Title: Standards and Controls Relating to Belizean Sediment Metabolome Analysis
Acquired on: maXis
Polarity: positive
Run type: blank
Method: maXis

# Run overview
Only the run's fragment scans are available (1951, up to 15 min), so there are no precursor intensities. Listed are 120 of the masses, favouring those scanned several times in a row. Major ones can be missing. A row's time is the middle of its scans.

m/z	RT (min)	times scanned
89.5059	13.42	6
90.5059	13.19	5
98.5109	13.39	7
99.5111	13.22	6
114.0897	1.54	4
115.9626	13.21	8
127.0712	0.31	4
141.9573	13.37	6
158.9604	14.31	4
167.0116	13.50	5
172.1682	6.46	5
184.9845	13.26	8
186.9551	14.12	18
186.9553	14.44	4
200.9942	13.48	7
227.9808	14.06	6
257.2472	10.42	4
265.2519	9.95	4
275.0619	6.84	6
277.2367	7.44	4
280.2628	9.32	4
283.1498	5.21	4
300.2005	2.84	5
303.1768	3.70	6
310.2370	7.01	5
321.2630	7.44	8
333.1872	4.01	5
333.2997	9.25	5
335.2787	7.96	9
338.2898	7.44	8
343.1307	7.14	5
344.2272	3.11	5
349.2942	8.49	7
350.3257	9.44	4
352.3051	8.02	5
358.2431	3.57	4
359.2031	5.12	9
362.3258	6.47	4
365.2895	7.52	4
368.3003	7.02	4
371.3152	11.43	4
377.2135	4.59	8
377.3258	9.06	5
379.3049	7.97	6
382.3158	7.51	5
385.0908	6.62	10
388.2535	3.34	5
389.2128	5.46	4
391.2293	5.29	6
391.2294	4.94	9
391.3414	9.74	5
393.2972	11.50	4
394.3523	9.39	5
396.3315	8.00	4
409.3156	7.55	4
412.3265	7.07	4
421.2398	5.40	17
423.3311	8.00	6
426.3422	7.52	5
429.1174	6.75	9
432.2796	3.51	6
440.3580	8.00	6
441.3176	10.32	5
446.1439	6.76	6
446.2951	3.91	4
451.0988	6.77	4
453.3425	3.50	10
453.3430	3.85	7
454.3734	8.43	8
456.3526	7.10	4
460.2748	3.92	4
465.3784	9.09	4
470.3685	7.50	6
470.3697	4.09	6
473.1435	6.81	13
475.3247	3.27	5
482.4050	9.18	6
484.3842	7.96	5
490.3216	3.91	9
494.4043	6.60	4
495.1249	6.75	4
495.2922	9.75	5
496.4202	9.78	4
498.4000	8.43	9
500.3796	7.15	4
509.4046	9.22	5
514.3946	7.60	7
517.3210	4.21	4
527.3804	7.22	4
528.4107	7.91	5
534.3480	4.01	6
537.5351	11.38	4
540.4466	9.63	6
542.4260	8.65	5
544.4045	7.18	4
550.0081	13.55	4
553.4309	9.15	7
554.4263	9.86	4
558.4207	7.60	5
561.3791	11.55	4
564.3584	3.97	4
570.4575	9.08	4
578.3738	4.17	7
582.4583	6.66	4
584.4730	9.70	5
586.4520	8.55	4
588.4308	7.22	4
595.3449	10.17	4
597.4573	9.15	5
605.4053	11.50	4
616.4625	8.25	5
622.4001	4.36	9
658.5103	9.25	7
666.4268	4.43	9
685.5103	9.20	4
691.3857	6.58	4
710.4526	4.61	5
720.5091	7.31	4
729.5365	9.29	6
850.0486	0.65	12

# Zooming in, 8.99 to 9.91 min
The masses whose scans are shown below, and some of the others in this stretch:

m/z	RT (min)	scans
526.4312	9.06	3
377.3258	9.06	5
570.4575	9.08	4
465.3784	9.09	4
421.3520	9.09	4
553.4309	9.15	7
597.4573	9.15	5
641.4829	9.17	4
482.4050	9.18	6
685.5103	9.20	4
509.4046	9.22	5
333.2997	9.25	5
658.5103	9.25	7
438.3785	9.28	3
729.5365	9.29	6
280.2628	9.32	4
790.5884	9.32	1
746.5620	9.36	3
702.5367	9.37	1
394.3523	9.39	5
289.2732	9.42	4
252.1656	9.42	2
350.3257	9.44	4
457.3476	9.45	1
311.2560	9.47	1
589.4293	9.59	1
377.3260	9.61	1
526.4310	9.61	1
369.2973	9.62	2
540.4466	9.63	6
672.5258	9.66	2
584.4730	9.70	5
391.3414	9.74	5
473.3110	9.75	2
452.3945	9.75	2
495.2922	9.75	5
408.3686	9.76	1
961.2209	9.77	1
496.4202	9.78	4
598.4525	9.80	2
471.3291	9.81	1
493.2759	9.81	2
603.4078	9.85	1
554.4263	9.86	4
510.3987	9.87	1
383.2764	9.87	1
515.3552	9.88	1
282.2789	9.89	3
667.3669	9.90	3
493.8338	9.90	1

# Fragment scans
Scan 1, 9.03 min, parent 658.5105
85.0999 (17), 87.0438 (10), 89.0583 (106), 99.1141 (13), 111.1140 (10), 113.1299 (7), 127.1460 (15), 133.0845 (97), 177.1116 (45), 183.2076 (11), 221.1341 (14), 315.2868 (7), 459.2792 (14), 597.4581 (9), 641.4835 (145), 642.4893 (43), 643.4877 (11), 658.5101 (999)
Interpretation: By mass alone: 87.0438 C4H7O2+, 85.0999 C6H13+. No confident formula. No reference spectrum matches.

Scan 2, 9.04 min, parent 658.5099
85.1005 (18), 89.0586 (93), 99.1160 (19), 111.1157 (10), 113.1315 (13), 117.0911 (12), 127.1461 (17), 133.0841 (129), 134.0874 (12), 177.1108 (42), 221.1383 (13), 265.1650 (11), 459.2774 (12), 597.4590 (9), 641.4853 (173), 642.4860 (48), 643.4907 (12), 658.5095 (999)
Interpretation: By mass alone: 113.1315 C8H17+, 111.1157 C8H15+, 99.1160 C7H15+, 89.0586 C4H9O2+, 85.1005 C6H13+. No confident formula. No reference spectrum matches.

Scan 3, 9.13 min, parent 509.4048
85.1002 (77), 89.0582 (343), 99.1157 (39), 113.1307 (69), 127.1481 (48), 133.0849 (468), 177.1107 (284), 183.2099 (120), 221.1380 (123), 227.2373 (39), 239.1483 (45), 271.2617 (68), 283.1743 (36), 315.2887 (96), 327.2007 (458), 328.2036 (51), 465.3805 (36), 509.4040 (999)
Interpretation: C27H57O8+; most likely C27H56O8 as [M+H]+. No structure assigned. Estimated probability 0.89.
Peaks:
- m/z 509.4040 precursor
- m/z 283.1743 C12H27O7+
- m/z 271.2617 C17H35O2+
- m/z 239.1483 C10H23O6+
- m/z 183.2099 C13H27+
- m/z 127.1481 C9H19+
- m/z 99.1157 C7H15+
- m/z 85.1002 C6H13+
Possible structures for C27H56O8 [M+H]+ (probability):
- CCCCCCCCCCCCCOCCOCCOCCOCCOCCOCCOCCO: 27%
- CC(C)CCCCCCCCCCOCCOCCOCCOCCOCCOCCOCCO: 11%
- other: 62%

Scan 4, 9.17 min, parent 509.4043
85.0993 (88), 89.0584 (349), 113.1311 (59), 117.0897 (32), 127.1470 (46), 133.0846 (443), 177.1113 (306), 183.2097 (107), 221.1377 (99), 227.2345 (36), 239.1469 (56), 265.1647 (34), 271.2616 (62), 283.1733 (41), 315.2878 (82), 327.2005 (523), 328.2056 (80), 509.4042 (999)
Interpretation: C27H57O8+; most likely C27H56O8 as [M+H]+. No structure assigned. Estimated probability 0.89.
Peaks:
- m/z 509.4042 precursor
- m/z 315.2878 C19H39O3+ (C8H18O5 lost)
- m/z 283.1733 C12H27O7+
- m/z 271.2616 C17H35O2+
- m/z 239.1469 C10H23O6+
- m/z 227.2345 C15H31O+
- m/z 183.2097 C13H27+
- m/z 127.1470 C9H19+
- m/z 117.0897 C6H13O2+
- m/z 113.1311 C8H17+
Possible structures for C27H56O8 [M+H]+ (probability):
- CCCCCCCCCCCCCOCCOCCOCCOCCOCCOCCOCCO: 27%
- CC(C)CCCCCCCCCCOCCOCCOCCOCCOCCOCCOCCO: 11%
- other: 62%

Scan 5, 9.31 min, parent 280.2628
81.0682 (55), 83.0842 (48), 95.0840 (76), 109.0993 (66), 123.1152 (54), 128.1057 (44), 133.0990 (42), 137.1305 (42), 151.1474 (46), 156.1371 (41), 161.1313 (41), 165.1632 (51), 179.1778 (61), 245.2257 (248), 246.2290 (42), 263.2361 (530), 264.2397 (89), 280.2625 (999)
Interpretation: Composition C18H34NO+; not identified further. Estimated probability 0.99.
Peaks:
- m/z 280.2625 precursor
- m/z 263.2361 C18H31O+ (NH3 lost)
- m/z 245.2257 C18H29+ (H2O + NH3 lost)
- m/z 179.1778 C13H23+ (C5H11NO lost)
- m/z 165.1632 C12H21+ (C6H13NO lost)
- m/z 156.1371 C9H18NO+ (C9H16 lost)
- m/z 151.1474 C11H19+ (C7H15NO lost)
- m/z 137.1305 C10H17+ (C8H17NO lost)
- m/z 128.1057 C7H14NO+ (C11H20 lost)
- m/z 123.1152 C9H15+ (C9H19NO lost)
- m/z 95.0840 C7H11+ (C11H23NO lost)
- m/z 83.0842 C6H11+ (C12H23NO lost)

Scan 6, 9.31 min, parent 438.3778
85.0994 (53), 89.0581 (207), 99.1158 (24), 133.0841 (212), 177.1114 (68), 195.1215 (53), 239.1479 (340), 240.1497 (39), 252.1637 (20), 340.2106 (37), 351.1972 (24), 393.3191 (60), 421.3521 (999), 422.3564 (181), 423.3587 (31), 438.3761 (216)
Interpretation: Ion formula probably C23H52NO6+. The call may need more than this one scan.

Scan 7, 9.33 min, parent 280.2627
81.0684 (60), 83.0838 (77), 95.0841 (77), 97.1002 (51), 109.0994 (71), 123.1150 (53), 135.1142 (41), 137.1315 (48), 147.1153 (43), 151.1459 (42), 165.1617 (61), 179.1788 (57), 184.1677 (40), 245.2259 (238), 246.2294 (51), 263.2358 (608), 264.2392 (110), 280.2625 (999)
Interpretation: Composition C18H34NO+; not identified further. Estimated probability 0.99.
Peaks:
- m/z 280.2625 precursor
- m/z 263.2358 C18H31O+ (NH3 lost)
- m/z 184.1677 C11H22NO+ (C7H12 lost)
- m/z 179.1788 C13H23+ (C5H11NO lost)
- m/z 165.1617 C12H21+ (C6H13NO lost)
- m/z 147.1153 C11H15+
- m/z 137.1315 C10H17+ (C8H17NO lost)
- m/z 123.1150 C9H15+ (C9H19NO lost)
- m/z 97.1002 C7H13+ (C11H21NO lost)
- m/z 95.0841 C7H11+ (C11H23NO lost)
- m/z 81.0684 C6H9+ (C12H25NO lost)

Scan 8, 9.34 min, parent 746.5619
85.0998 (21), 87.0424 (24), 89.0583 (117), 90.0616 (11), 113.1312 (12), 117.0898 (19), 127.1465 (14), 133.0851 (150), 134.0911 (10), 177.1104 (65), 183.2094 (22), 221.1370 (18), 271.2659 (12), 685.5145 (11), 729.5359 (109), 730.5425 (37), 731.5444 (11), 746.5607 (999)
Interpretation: C37H80NO13+; most likely C37H76O13 as [M+NH4]+. No structure assigned. Estimated probability 0.95.
Peaks:
- m/z 746.5607 precursor
- m/z 221.1370 C10H21O5+
- m/z 183.2094 C13H27+
- m/z 133.0851 C6H13O3+
- m/z 127.1465 C9H19+
- m/z 117.0898 C6H13O2+
- m/z 113.1312 C8H17+
- m/z 89.0583 C4H9O2+
- m/z 85.0998 C6H13+
Possible structures for C37H76O13 [M+NH4]+ (probability):
- CCCCCCCCCCCCCOCCOCCOCCOCCOCCOCCOCCOCCOCCOCCOCCOCCO: 34%
- CC(C)CCCCCCCCCCOCCOCCOCCOCCOCCOCCOCCOCCOCCOCCOCCOCCO: 6%
- other: 60%

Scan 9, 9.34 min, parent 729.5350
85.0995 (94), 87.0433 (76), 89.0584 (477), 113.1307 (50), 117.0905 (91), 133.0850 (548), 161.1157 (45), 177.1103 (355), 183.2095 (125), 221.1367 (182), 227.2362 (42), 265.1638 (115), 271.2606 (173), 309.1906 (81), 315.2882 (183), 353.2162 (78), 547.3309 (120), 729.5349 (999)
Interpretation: Comes out with scan 8, and the two masses fit one molecule, C37H76O13, as [M+NH4]+ there and [M+H]+ here. [M+H]+ of C37H76O13; a weak lead is CCCCCCCCCCCCCOCCOCCOCCOCCOCCOCCOCCOCCOCCOCCOCCOCCO or something close to it. Estimated probability 0.51.
Peaks:
- m/z 729.5349 precursor
- m/z 547.3309 C24H51O13+ (C13H26 lost)
- m/z 315.2882 C19H39O3+
- m/z 271.2606 C17H35O2+
- m/z 265.1638 C12H25O6+
- m/z 227.2362 C15H31O+
- m/z 221.1367 C10H21O5+
- m/z 183.2095 C13H27+
- m/z 161.1157 C8H17O3+
- m/z 133.0850 C6H13O3+
- m/z 117.0905 C6H13O2+
- m/z 113.1307 C8H17+
- m/z 89.0584 C4H9O2+
- m/z 87.0433 C4H7O2+
Possible structures for C37H76O13 [M+H]+ (probability):
- CCCCCCCCCCCCCOCCOCCOCCOCCOCCOCCOCCOCCOCCOCCOCCOCCO: 36%
- CC(C)CCCCCCCCCCOCCOCCOCCOCCOCCOCCOCCOCCOCCOCCOCCOCCO: 6%
- CCCCCCC(CCCCC)COCCOCCOCCOCCOCCOCCOCCOCCOCCOCCOCCOCCO: 5%
- CCCCCCCC(CCCCC)OCCOCCOCCOCCOCCOCCOCCOCCOCCOCCOCCOCCO: 4%
- other: 49%

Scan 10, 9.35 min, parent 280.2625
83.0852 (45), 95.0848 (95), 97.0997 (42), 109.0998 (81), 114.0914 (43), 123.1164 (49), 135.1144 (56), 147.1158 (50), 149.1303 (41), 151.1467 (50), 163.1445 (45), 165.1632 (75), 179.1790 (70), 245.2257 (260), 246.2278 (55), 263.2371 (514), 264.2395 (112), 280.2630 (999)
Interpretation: Ion formula probably C18H34NO+.

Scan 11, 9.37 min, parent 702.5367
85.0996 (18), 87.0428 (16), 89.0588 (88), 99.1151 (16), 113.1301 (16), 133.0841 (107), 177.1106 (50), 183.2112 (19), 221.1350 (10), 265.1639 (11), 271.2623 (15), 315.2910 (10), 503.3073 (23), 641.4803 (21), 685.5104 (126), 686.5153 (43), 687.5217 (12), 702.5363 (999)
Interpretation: By mass alone: 89.0588 C4H9O2+, 87.0428 C4H7O2+. No confident formula. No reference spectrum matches.

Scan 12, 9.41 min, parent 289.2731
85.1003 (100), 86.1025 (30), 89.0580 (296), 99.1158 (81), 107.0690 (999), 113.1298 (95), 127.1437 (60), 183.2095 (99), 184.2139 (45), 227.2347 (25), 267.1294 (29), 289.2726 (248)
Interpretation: Ion formula probably C17H37O3+. The call may need more than this one scan. Estimated probability 0.69.
Peaks:
- m/z 289.2726 precursor
- m/z 183.2095 C13H27+ (C4H10O3 lost)
- m/z 107.0690 C4H11O3+ (C13H26 lost)
- m/z 99.1158 C7H15+ (C10H22O3 lost)
- m/z 85.1003 C6H13+

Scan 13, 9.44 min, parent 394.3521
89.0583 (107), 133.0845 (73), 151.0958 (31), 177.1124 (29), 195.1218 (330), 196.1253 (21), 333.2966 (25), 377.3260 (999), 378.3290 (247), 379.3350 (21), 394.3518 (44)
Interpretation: Composition C21H48NO5+; not identified further. A better scan would help confirm this.

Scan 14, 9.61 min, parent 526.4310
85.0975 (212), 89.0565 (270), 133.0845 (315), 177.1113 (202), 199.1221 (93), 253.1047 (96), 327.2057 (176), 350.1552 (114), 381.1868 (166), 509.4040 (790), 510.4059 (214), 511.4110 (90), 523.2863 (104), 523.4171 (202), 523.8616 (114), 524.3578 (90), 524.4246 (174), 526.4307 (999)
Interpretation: Ion formula probably C27H60NO8+. The call may need more than this one scan.

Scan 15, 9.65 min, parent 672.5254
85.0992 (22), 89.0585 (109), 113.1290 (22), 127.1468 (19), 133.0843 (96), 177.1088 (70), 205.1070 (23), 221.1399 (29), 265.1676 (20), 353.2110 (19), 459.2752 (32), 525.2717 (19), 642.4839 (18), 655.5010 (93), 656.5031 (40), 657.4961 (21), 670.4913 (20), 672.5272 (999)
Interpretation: By mass alone: 127.1468 C9H19+, 89.0585 C4H9O2+. No confident formula. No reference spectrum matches.

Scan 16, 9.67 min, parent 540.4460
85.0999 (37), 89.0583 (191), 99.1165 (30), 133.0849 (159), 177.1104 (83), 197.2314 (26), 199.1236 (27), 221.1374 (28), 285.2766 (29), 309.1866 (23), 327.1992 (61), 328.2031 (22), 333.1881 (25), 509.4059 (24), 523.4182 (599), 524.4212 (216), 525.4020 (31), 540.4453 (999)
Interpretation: [M+NH4]+ of C28H58O8; a weak lead is CCCCCCCCCCCCCCOCCOCCOCCOCCOCCOCCOCCO or something close to it. Estimated probability 0.61.
Peaks:
- m/z 540.4453 precursor
- m/z 523.4182 C28H59O8+ (NH3 lost)
- m/z 327.1992 C14H31O8+
- m/z 285.2766 C18H37O2+
- m/z 99.1165 C7H15+
- m/z 85.0999 C6H13+

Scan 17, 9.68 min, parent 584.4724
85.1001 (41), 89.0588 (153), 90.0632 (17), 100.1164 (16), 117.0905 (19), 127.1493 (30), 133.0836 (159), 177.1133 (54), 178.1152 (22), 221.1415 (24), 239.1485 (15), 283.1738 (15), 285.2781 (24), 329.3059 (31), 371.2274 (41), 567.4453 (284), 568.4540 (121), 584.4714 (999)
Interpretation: Ion formula probably C30H66NO9+. A better scan would help confirm this.

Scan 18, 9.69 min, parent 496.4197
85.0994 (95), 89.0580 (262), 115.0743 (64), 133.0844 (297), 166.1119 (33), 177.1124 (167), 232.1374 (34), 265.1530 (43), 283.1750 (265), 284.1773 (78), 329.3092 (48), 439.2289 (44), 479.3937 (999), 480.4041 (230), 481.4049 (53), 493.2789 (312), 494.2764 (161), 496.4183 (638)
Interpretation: Ion formula probably C26H58NO7+. A better scan would help confirm this.

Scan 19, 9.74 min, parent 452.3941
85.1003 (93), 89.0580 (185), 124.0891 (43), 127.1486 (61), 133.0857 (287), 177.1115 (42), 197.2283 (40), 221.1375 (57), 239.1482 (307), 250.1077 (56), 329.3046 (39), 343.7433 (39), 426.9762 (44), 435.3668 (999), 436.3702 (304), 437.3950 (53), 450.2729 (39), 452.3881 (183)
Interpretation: Mass differences fit NH3 to 435.3668. By mass alone: 85.1003 C6H13+. No confident formula. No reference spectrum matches.

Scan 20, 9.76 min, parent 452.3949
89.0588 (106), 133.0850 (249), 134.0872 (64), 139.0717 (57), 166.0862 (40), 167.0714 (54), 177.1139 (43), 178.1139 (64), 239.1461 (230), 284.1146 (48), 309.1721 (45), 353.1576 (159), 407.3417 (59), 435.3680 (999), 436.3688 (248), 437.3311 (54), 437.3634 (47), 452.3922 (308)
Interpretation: By mass alone: 133.0850 C6H13O3+, 89.0588 C4H9O2+. No confident formula. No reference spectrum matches.

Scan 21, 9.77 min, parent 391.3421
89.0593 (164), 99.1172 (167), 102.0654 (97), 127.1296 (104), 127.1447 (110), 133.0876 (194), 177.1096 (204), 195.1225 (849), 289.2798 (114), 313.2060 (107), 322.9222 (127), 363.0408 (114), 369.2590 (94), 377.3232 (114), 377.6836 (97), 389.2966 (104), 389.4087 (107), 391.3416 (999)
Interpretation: By mass alone: 102.0654 C3H8N3O+, 89.0593 C4H9O2+. No confident formula. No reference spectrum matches.

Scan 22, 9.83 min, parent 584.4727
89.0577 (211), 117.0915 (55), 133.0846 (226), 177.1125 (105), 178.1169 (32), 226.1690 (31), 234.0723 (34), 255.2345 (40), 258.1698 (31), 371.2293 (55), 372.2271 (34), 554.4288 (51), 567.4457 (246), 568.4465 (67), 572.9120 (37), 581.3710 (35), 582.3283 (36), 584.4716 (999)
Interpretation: Ion formula probably C30H66NO9+.

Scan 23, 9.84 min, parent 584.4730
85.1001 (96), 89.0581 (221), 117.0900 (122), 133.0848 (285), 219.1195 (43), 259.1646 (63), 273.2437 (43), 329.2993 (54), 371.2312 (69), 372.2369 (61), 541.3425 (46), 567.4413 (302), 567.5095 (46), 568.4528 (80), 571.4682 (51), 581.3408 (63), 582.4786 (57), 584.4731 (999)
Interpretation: By mass alone: 133.0848 C6H13O3+, 117.0900 C6H13O2+, 85.1001 C6H13+. No confident formula. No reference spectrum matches.

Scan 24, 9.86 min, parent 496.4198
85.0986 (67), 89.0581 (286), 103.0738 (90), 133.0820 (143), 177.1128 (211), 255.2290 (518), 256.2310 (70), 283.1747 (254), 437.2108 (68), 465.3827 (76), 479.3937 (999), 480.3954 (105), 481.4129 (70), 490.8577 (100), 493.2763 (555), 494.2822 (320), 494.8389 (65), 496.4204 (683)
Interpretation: Ion formula probably C26H58NO7+.

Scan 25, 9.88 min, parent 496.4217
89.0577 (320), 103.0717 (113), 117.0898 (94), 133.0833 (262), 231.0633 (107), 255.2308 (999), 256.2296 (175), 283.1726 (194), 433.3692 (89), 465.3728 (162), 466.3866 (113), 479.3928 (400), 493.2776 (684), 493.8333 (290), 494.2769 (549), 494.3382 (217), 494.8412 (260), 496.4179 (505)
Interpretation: Ion formula probably C26H58NO7+. A better scan would help confirm this.

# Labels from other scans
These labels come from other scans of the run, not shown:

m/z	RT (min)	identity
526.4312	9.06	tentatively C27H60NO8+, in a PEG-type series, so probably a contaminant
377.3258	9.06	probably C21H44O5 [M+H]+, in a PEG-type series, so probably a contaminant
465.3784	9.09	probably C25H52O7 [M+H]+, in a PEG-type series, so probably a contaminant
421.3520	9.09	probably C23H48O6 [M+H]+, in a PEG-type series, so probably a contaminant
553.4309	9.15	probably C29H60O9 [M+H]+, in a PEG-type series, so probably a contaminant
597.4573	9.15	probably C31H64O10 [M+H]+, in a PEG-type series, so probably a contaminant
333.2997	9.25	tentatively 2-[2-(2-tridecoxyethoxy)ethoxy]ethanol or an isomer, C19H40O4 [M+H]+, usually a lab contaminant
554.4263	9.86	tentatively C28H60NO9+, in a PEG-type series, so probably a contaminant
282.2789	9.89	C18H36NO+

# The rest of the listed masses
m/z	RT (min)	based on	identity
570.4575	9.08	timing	probably [M+NH4]+ of the molecule that gives 553.4309 (C29H60O9), in a PEG-type series, so probably a contaminant
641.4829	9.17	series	probably an ethoxylated polymer, in a series 44.026 Da apart in neutral mass
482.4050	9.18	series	probably an ethoxylated polymer, in a series 44.026 Da apart in neutral mass
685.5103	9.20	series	probably an ethoxylated polymer, in a series 44.026 Da apart in neutral mass
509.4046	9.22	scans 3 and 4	probably C27H56O8 [M+H]+, in a PEG-type series, so probably a contaminant
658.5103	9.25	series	probably an ethoxylated polymer, in a series 44.026 Da apart in neutral mass
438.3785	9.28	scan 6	tentatively C23H52NO6+, in a PEG-type series, so probably a contaminant
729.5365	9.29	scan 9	tentatively CCCCCCCCCCCCCOCCOCCOCCOCCOCCOCCOCCOCCOCCOCCOCCOCCO or an isomer, C37H76O13 [M+H]+, usually a lab contaminant
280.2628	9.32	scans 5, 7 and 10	C18H34NO+
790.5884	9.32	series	probably an ethoxylated polymer, in a series 44.026 Da apart in neutral mass
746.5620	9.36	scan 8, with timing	probably [M+NH4]+ of the molecule that gives 729.5365 (C37H76O13), usually a lab contaminant
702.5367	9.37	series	probably an ethoxylated polymer, in a series 44.026 Da apart in neutral mass
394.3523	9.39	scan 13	probably C21H48NO5+, in a PEG-type series, so probably a contaminant
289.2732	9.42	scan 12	tentatively C17H37O3+, in a PEG-type series, so probably a contaminant
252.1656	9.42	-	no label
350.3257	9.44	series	probably an ethoxylated polymer, in a series 44.026 Da apart in neutral mass
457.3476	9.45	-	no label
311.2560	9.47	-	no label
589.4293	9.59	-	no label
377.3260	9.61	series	probably an ethoxylated polymer, in a series 44.026 Da apart in neutral mass
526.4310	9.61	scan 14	tentatively C27H60NO8+, in a PEG-type series, so probably a contaminant
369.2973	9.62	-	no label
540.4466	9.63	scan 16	tentatively CCCCCCCCCCCCCCOCCOCCOCCOCCOCCOCCOCCO or an isomer, C28H58O8 [M+NH4]+, usually a lab contaminant
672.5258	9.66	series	probably an ethoxylated polymer, in a series 44.026 Da apart in neutral mass
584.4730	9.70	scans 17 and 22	tentatively C30H66NO9+, in a PEG-type series, so probably a contaminant
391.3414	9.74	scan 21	no label
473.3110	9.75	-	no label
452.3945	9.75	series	probably an ethoxylated polymer, in a series 44.026 Da apart in neutral mass
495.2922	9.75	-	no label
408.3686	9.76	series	probably an ethoxylated polymer, in a series 44.026 Da apart in neutral mass
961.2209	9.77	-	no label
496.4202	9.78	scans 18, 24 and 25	tentatively C26H58NO7+, in a PEG-type series, so probably a contaminant
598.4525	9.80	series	probably an ethoxylated polymer, in a series 44.026 Da apart in neutral mass
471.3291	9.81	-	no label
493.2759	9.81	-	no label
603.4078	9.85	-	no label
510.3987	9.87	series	probably an ethoxylated polymer, in a series 44.026 Da apart in neutral mass
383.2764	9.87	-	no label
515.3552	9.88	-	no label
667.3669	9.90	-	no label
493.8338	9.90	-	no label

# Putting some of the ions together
- At 9.15 min, 2 masses probably come from one molecule, C29H60O9, in a PEG-type series, so probably a contaminant: 553.4309 [M+H]+ and 570.4575 [M+NH4]+.
- At 9.29 min, 2 masses probably come from one molecule, tentatively CCCCCCCCCCCCCOCCOCCOCCOCCOCCOCCOCCOCCOCCOCCOCCOCCO or an isomer (C37H76O13), usually a lab contaminant: 729.5365 [M+H]+ and 746.5620 [M+NH4]+.